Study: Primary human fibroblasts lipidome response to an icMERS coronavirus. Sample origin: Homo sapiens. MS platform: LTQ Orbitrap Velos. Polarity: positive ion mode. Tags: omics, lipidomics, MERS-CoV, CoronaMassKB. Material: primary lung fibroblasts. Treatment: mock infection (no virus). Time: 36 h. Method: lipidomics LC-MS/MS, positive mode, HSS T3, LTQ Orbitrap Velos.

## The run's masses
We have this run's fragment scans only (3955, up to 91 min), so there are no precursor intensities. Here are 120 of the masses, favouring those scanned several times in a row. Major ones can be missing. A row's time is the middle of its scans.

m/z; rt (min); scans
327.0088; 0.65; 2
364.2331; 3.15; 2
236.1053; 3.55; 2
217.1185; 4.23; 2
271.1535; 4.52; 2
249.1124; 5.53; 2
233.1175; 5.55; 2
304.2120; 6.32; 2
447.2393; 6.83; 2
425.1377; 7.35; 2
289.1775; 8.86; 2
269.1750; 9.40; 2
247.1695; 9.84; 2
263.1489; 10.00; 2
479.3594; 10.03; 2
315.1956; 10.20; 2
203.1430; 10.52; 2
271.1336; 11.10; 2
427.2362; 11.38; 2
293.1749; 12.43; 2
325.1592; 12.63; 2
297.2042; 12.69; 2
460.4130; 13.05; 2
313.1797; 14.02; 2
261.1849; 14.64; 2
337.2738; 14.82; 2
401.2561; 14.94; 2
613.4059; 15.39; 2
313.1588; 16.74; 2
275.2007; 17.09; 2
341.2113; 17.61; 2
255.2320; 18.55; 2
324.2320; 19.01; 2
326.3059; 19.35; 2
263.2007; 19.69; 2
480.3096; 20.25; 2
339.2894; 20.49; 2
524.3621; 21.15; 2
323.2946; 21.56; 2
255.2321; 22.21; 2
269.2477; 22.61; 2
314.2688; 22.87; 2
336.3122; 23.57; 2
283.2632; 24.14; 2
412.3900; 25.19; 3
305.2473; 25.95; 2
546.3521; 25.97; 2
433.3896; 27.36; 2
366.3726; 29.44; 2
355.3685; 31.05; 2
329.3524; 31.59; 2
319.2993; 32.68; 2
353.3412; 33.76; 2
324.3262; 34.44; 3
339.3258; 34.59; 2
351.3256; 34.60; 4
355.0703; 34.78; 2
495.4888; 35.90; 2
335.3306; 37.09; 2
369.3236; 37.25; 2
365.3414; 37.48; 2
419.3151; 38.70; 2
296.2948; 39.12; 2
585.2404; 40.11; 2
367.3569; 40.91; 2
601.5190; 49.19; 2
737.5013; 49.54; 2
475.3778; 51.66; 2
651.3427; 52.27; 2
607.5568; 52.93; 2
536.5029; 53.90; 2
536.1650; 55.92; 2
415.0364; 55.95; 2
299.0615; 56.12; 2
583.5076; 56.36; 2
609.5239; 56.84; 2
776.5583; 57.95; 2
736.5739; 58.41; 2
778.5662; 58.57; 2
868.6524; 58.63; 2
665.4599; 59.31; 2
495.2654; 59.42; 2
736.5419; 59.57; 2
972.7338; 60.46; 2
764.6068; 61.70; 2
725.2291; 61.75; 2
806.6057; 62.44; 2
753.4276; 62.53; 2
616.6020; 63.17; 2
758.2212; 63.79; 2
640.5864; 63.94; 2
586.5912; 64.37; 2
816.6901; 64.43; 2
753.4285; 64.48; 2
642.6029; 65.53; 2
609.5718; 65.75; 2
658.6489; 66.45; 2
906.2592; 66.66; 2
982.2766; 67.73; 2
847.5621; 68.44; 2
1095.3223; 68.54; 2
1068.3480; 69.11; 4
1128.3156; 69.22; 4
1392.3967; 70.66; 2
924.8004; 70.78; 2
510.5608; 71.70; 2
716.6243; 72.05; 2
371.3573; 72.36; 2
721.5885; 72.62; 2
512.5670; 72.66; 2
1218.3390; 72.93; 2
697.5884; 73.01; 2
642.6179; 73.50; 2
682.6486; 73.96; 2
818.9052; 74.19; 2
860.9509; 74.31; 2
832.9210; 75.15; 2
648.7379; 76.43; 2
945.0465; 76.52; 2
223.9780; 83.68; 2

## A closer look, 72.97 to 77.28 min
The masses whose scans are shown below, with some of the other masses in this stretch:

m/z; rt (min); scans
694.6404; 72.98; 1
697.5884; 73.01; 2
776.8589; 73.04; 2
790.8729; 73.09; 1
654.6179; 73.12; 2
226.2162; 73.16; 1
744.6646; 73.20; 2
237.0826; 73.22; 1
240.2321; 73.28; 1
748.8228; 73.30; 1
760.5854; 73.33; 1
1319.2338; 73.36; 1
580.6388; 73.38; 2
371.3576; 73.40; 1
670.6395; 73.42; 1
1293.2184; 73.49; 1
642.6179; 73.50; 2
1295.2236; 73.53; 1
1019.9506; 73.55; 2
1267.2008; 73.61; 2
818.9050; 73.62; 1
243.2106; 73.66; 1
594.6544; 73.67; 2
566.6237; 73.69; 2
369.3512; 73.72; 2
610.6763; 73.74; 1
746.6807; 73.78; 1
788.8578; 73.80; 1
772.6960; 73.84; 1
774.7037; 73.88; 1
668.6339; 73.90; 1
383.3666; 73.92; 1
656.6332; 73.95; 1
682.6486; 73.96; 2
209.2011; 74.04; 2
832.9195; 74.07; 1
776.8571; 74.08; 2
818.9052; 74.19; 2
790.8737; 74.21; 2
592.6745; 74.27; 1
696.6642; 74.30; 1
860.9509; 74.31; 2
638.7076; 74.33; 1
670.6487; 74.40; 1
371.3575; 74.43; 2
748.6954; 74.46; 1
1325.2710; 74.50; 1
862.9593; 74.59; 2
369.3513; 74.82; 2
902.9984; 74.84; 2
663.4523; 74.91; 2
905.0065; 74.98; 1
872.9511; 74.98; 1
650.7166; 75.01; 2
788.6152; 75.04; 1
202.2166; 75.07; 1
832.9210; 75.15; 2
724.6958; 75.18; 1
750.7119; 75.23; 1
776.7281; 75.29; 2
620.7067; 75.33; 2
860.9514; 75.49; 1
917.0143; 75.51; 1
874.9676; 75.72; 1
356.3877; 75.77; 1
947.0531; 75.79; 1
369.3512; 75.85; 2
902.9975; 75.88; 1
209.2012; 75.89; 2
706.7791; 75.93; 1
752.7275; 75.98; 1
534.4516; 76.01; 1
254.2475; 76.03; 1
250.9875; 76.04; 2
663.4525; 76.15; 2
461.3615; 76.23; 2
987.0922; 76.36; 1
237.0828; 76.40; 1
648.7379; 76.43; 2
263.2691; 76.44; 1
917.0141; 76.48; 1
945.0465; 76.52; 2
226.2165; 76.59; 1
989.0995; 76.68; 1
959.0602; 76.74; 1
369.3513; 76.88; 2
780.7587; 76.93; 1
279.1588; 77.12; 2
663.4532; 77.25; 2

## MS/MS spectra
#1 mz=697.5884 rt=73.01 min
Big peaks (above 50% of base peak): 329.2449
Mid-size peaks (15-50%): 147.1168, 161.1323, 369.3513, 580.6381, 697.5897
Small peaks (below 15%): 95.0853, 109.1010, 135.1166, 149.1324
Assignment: C47H78NaO2+; most likely C47H78O2 as [M+Na]+. No structure assigned.
Fragment ions:
- 95.0853 = C7H11+
- 109.1010 = C8H13+
- 135.1166 = C10H15+
- 147.1168 = C11H15+
- 149.1324 = C11H17+
- 161.1323 = C12H17+
- 329.2449 = C20H34NaO2+
- 369.3513 = C27H45+
- 697.5897 = C47H78NaO2+ (precursor)

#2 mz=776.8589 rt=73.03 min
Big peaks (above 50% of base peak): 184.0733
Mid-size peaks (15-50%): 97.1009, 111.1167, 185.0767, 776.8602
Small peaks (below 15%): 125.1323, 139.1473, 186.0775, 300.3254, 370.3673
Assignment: Small ions: 125.1323 C9H17+, 111.1167 C8H15+, 97.1009 C7H13+. No confident formula. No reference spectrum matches.

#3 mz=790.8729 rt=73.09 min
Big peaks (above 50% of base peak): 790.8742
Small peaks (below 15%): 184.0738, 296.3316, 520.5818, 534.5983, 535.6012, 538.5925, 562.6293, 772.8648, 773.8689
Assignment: Tentatively N,N-dioctadecyloctadecan-1-amine oxide, CCCCCCCCCCCCCCCCCC[N+]([O-])(CCCCCCCCCCCCCCCCCC)CCCCCCCCCCCCCCCCCC or a related isomer (C54H111NO, [M+H]+).
Fragment ions:
- 296.3316 = C20H42N+
- 520.5818 = C36H74N+
- 534.5983 = C37H76N+
- 538.5925 = C36H76NO+
- 562.6293 = C39H80N+
- 772.8648 = C54H110N+ loss of H2O
- 790.8742 = C54H112NO+ (precursor)

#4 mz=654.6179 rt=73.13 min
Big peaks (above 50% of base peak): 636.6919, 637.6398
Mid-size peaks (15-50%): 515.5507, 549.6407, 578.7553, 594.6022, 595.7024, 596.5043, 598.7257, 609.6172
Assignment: Likely inorganic or metal-containing ion.

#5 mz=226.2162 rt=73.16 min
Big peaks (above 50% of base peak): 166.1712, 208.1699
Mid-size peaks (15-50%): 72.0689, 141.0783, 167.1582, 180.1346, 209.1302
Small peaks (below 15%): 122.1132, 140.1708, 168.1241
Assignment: Best ion formula, uncertain: C14H28NO+. Some main peaks are unassigned, so the spectrum may be mixed.

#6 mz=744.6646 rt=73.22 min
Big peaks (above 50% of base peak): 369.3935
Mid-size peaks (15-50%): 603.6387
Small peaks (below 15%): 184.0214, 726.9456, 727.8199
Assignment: Best ion formula, uncertain: C51H86NO2+. A better scan would help confirm this.

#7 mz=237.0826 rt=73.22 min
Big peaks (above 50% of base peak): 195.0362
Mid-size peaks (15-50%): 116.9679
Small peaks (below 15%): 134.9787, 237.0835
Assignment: Likely inorganic or metal-containing ion.

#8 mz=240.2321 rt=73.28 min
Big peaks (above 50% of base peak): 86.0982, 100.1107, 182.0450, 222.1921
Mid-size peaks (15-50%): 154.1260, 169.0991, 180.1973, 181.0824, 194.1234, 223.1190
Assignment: Best ion formula, uncertain: C15H30NO+. Some main peaks are unassigned, so the spectrum may be mixed.

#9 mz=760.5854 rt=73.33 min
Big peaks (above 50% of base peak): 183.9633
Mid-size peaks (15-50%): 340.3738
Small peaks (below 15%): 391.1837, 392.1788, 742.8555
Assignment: Probably PC 34:1, C42H82NO8P, as [M+H]+.
Fragment ions:
- 183.9633 = C2H3NO7P+

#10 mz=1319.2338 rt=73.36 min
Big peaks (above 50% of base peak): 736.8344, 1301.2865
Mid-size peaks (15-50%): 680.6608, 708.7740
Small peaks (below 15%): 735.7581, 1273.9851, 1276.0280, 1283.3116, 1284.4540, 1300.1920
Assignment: Best ion formula, uncertain: C90H160NO4+. This ion alone may not settle the call. Some main peaks are unassigned, so the spectrum may be mixed.

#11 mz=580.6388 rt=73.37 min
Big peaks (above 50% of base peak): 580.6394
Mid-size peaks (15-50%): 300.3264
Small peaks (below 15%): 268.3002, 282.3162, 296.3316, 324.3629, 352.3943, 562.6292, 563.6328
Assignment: C39H82NO+; most likely C39H81NO as [M+H]+. No structure assigned. Class: Organonitrogen compounds.
Fragment ions:
- 268.3002 = C18H38N+
- 282.3162 = C19H40N+
- 296.3316 = C20H42N+
- 300.3264 = C19H42NO+
- 324.3629 = C22H46N+
- 352.3943 = C24H50N+
- 562.6292 = C39H80N+ loss of H2O
- 580.6394 = C39H82NO+ (precursor)

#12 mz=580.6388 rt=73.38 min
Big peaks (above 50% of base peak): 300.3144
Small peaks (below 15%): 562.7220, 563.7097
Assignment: Best ion formula, uncertain: C39H82NO+.

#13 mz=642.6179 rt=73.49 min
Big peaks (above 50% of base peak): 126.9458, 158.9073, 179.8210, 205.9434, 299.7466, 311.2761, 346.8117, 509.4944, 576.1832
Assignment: Best ion formula, uncertain: C43H80NO2+.

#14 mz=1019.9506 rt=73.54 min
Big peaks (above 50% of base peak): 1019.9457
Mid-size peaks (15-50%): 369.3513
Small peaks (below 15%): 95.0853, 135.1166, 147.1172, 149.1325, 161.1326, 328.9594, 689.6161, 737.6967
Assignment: Best ion formula, uncertain: C72H123O2+.
Chance of each structure for C72H122O2 [M+H]+:
- CC(C)CCCC(C)C1CCC2C3CC=C4CC(CCCCCCCCC=CCCCCCCCC(=O)OC5CCC6(C)C(=CCC7C6CCC6(C)C(C(C)CCCC(C)C)CCC76)C5)CCC4(C)C3CCC12C (22%)
- something else (78%)
Fragment ions:
- 95.0853 = C7H11+
- 135.1166 = C10H15+
- 147.1172 = C11H15+
- 149.1325 = C11H17+
- 161.1326 = C12H17+
- 369.3513 = C27H45+
- 737.6967 = C54H89+
- 1019.9457 = C72H123O2+ (precursor)

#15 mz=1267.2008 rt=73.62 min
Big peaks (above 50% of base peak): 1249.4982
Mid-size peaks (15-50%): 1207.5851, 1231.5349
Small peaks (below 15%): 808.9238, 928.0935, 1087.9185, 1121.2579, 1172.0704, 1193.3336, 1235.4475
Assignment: Best ion formula, uncertain: C86H156NO4+. This ion alone may not settle the call. Some main peaks are unassigned, so the spectrum may be mixed.

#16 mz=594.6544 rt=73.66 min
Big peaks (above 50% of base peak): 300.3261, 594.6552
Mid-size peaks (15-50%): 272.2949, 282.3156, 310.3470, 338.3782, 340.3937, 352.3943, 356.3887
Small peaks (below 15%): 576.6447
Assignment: The ion is C40H84NO+. Class: Organonitrogen compounds.
Fragment ions:
- 272.2949 = C17H38NO+
- 282.3156 = C19H40N+
- 300.3261 = C19H42NO+
- 310.3470 = C21H44N+
- 338.3782 = C23H48N+
- 340.3937 = C23H50N+
- 352.3943 = C24H50N+
- 356.3887 = C23H50NO+
- 576.6447 = C40H82N+ loss of H2O
- 594.6552 = C40H84NO+ (precursor)

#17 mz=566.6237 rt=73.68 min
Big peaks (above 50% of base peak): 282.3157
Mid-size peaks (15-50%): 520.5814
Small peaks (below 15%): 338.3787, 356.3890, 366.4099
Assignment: The ion is C38H80NO+.
Fragment ions:
- 282.3157 = C19H40N+
- 338.3787 = C23H48N+
- 356.3890 = C23H50NO+
- 366.4099 = C25H52N+
- 520.5814 = C36H74N+ loss of C2H6O

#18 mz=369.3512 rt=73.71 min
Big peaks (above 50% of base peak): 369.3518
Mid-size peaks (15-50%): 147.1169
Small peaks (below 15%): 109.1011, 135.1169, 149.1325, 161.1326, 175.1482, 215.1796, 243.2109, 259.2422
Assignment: The ion is C27H45+. Class: Steroids and steroid derivatives.
Fragment ions:
- 109.1011 = C8H13+
- 135.1169 = C10H15+
- 147.1169 = C11H15+
- 149.1325 = C11H17+
- 161.1326 = C12H17+
- 175.1482 = C13H19+
- 215.1796 = C16H23+
- 243.2109 = C18H27+
- 259.2422 = C19H31+
- 369.3518 = C27H45+ (precursor)

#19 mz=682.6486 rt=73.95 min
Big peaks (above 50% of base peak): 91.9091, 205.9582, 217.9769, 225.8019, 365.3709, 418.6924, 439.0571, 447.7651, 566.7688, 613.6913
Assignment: Likely inorganic or metal-containing ion.

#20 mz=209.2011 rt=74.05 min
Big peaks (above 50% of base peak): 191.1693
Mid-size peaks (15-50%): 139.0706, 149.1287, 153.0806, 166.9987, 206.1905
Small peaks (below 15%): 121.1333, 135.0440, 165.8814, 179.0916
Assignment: The ion is C13H25N2+. A better scan would help confirm this. Some main peaks are unassigned, so the spectrum may be mixed.

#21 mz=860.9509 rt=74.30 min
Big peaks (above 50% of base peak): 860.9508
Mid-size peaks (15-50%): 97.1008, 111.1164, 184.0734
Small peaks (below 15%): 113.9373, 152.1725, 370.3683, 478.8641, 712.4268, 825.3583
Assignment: Small ions: 111.1164 C8H15+, 97.1008 C7H13+. No confident formula. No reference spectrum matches.

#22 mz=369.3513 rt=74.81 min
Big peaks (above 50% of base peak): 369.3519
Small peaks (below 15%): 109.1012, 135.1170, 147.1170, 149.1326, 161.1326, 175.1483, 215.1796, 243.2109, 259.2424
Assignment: The ion is C27H45+. Class: Steroids and steroid derivatives.
Fragment ions:
- 109.1012 = C8H13+
- 135.1170 = C10H15+
- 147.1170 = C11H15+
- 149.1326 = C11H17+
- 161.1326 = C12H17+
- 175.1483 = C13H19+
- 215.1796 = C16H23+
- 243.2109 = C18H27+
- 259.2424 = C19H31+
- 369.3519 = C27H45+ (precursor)

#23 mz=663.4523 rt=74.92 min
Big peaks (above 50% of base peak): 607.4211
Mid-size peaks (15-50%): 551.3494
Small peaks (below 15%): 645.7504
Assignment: The ion is C42H64O4P+. A better scan would help confirm this. Some main peaks are unassigned, so the spectrum may be mixed.

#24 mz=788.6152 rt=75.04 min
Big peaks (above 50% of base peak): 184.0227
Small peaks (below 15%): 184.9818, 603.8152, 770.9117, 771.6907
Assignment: Best ion formula, uncertain: C44H87NO8P+. A better scan would help confirm this.

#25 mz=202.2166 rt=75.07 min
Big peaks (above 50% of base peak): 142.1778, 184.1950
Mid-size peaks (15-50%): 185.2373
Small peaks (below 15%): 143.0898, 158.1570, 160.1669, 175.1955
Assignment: Best ion formula, uncertain: C12H28NO+. Some main peaks are unassigned, so the spectrum may be mixed.

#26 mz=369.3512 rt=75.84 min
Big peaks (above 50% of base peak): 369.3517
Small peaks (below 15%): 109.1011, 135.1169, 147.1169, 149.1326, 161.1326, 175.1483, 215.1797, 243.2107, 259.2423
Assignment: The ion is C27H45+. Class: Steroids and steroid derivatives.
Fragment ions:
- 109.1011 = C8H13+
- 135.1169 = C10H15+
- 147.1169 = C11H15+
- 149.1326 = C11H17+
- 161.1326 = C12H17+
- 175.1483 = C13H19+
- 215.1797 = C16H23+
- 243.2107 = C18H27+
- 259.2423 = C19H31+
- 369.3517 = C27H45+ (precursor)

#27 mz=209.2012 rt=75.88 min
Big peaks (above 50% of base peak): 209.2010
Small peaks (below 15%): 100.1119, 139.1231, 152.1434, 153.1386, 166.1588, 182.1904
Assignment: C13H25N2+; most likely C13H24N2 as [M+H]+. No structure assigned.
Fragment ions:
- 100.1119 = C6H14N+
- 139.1231 = C8H15N2+ loss of C5H10
- 152.1434 = C10H18N+ loss of C3H7N
- 153.1386 = C9H17N2+ loss of C4H8
- 166.1588 = C11H20N+ loss of C2H5N
- 182.1904 = C12H24N+ loss of HCN
- 209.2010 = C13H25N2+ (precursor)

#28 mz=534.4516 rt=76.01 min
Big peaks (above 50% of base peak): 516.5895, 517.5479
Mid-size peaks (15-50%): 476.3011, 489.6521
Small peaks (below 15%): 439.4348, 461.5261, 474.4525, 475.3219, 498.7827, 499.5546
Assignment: Best ion formula, uncertain: C33H60NO4+. A better scan would help confirm this.

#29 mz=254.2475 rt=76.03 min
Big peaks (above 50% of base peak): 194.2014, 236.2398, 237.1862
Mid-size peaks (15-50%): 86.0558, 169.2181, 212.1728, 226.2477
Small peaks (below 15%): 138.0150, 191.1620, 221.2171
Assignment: Best ion formula, uncertain: C16H32NO+. Some main peaks are unassigned, so the spectrum may be mixed.

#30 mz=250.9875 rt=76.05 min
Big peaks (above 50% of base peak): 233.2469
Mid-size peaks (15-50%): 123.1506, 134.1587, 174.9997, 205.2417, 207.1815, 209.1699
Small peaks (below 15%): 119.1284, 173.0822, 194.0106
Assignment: Likely inorganic or metal-containing ion. A better scan would help confirm this.

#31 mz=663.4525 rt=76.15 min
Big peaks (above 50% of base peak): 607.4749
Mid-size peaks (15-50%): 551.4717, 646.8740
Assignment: The ion is C42H64O4P+. A better scan would help confirm this.

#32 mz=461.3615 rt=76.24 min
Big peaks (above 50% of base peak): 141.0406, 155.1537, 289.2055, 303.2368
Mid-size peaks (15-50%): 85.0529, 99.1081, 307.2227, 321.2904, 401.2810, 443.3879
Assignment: Best ion formula, uncertain: C29H49O4+. A better scan would help confirm this. Some main peaks are unassigned, so the spectrum may be mixed.

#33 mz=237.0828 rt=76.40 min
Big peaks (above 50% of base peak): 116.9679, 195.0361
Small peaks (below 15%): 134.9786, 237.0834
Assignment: Likely inorganic or metal-containing ion.

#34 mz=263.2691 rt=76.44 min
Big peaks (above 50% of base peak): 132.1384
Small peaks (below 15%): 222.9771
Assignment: Best ion formula, uncertain: C14H35N2O2+.
Fragment ions:
- 132.1384 = C7H18NO+

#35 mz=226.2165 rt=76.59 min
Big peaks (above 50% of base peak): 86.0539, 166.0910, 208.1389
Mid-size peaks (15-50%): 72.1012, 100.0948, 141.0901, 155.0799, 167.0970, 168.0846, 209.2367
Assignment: Best ion formula, uncertain: C14H28NO+. This ion alone may not settle the call. Some main peaks are unassigned, so the spectrum may be mixed.

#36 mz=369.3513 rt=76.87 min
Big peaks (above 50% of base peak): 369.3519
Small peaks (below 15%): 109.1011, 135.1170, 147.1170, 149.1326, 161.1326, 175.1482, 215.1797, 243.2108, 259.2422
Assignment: The ion is C27H45+. Class: Steroids and steroid derivatives.
Fragment ions:
- 109.1011 = C8H13+
- 135.1170 = C10H15+
- 147.1170 = C11H15+
- 149.1326 = C11H17+
- 161.1326 = C12H17+
- 175.1482 = C13H19+
- 215.1797 = C16H23+
- 243.2108 = C18H27+
- 259.2422 = C19H31+
- 369.3519 = C27H45+ (precursor)

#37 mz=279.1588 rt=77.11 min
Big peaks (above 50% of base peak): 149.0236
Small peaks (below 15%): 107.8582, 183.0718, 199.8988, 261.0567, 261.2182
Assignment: C16H23O4+; most likely C16H22O4 as [M+H]+. No structure assigned. Class: Benzene and substituted derivatives.
Chance of each structure for C16H22O4 [M+H]+:
- Octyl hydrogen phthalate, CCCCCCCCOC(=O)c1ccccc1C(=O)O (33%)
- Diisobutyl phthalate, CC(C)COC(=O)c1ccccc1C(=O)OCC(C)C (6%)
- Dibutyl phthalate, CCCCOC(=O)c1ccccc1C(=O)OCCCC (4%)
- something else (57%)
Fragment ions:
- 149.0236 = C8H5O3+

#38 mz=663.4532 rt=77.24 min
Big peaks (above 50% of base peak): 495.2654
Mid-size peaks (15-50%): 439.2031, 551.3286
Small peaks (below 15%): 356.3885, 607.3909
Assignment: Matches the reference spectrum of Tris(2,4-di-tert-butylphenyl)phosphate. Formula C42H63O4P, ion [M+H]+, structure CC(C)(C)c1ccc(OP(=O)(Oc2ccc(C(C)(C)C)cc2C(C)(C)C)Oc2ccc(C(C)(C)C)cc2C(C)(C)C)c(C(C)(C)C)c1.
Fragment ions:
- 439.2031 = C26H32O4P+
- 495.2654 = C30H40O4P+
- 551.3286 = C34H48O4P+
- 607.3909 = C38H56O4P+ loss of C4H8

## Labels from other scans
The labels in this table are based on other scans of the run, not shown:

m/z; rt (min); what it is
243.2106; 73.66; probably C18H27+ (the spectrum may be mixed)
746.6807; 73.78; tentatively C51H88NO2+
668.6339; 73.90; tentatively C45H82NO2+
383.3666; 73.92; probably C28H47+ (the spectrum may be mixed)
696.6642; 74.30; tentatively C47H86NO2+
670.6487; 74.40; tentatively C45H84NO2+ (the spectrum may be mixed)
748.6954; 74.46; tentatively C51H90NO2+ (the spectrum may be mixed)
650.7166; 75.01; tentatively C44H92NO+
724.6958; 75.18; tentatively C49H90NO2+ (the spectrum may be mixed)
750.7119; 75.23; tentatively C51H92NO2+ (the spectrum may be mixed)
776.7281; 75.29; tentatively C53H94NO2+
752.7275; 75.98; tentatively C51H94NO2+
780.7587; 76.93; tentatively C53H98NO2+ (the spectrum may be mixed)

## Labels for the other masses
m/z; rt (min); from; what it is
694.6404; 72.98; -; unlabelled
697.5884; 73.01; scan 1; probably C47H78O2 [M+Na]+
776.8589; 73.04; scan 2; unlabelled
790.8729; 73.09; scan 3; tentatively N,N-dioctadecyloctadecan-1-amine oxide or an isomer, C54H111NO [M+H]+, usually a lab contaminant
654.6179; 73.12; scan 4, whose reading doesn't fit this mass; unlabelled
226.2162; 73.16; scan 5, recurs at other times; tentatively C14H28NO+ (the spectrum may be mixed) (perhaps background, or a peak's tail)
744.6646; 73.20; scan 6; tentatively C51H86NO2+
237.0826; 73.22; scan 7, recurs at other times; probably an inorganic or metal-containing ion (perhaps background, or a peak's tail)
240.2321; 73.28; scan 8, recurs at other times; tentatively C15H30NO+ (the spectrum may be mixed) (perhaps background, or a peak's tail)
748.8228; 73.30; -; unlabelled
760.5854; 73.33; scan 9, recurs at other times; likely PC 34:1, C42H82NO8P [M+H]+ (perhaps background, or a peak's tail)
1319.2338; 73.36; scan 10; tentatively C90H160NO4+ (the spectrum may be mixed)
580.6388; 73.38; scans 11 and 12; probably C39H81NO [M+H]+
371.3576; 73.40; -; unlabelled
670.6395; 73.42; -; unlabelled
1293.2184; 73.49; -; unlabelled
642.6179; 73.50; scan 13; tentatively C43H80NO2+
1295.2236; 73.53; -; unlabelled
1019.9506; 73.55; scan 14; tentatively C72H123O2+
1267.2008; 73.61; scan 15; tentatively C86H156NO4+ (the spectrum may be mixed)
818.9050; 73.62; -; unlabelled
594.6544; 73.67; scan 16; C40H84NO+
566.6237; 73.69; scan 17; C38H80NO+
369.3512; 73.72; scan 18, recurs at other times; C27H45+ (perhaps background, or a peak's tail)
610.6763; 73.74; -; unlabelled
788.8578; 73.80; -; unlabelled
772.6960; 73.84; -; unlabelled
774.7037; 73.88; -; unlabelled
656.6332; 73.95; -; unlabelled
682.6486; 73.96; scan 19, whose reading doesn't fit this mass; unlabelled
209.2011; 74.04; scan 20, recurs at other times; probably C13H25N2+ (the spectrum may be mixed) (perhaps background, or a peak's tail)
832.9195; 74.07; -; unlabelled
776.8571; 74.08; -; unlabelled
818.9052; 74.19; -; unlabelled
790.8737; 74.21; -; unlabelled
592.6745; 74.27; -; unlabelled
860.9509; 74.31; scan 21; unlabelled
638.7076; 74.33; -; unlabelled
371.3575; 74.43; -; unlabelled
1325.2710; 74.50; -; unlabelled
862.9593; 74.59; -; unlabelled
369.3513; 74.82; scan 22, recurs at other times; C27H45+ (perhaps background, or a peak's tail)
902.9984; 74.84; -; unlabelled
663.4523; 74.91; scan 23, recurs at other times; probably C42H64O4P+ (the spectrum may be mixed) (perhaps background, or a peak's tail)
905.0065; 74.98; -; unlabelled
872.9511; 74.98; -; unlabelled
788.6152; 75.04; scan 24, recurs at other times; tentatively C44H87NO8P+ (perhaps background, or a peak's tail)
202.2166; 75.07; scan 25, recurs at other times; tentatively C12H28NO+ (the spectrum may be mixed) (perhaps background, or a peak's tail)
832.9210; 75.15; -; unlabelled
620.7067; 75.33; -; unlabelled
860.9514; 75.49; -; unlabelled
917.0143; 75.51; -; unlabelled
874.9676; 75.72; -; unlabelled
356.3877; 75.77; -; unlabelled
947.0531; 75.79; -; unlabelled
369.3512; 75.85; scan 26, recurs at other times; C27H45+ (perhaps background, or a peak's tail)
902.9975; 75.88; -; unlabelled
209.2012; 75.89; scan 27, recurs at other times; probably C13H24N2 [M+H]+ (perhaps background, or a peak's tail)
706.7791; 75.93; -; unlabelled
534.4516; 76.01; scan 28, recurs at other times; tentatively C33H60NO4+ (perhaps background, or a peak's tail)
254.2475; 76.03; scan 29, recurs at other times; tentatively C16H32NO+ (the spectrum may be mixed) (perhaps background, or a peak's tail)
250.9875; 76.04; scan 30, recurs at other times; probably an inorganic or metal-containing ion (perhaps background, or a peak's tail)
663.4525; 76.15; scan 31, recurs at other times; probably C42H64O4P+ (perhaps background, or a peak's tail)
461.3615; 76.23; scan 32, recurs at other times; tentatively C29H49O4+ (the spectrum may be mixed) (perhaps background, or a peak's tail)
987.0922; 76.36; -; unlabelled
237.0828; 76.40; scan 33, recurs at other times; probably an inorganic or metal-containing ion (perhaps background, or a peak's tail)
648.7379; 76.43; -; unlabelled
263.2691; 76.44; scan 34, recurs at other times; tentatively C14H35N2O2+ (perhaps background, or a peak's tail)
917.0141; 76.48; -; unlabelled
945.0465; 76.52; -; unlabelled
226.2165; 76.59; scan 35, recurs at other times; tentatively C14H28NO+ (the spectrum may be mixed) (perhaps background, or a peak's tail)
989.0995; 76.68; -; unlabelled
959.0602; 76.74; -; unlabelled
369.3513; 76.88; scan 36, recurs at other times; C27H45+ (perhaps background, or a peak's tail)
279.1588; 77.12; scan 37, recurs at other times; probably C16H22O4 [M+H]+ (perhaps background, or a peak's tail)
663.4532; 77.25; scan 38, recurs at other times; putatively Tris(2,4-di-tert-butylphenyl)phosphate, C42H63O4P [M+H]+, usually a lab contaminant (perhaps background, or a peak's tail)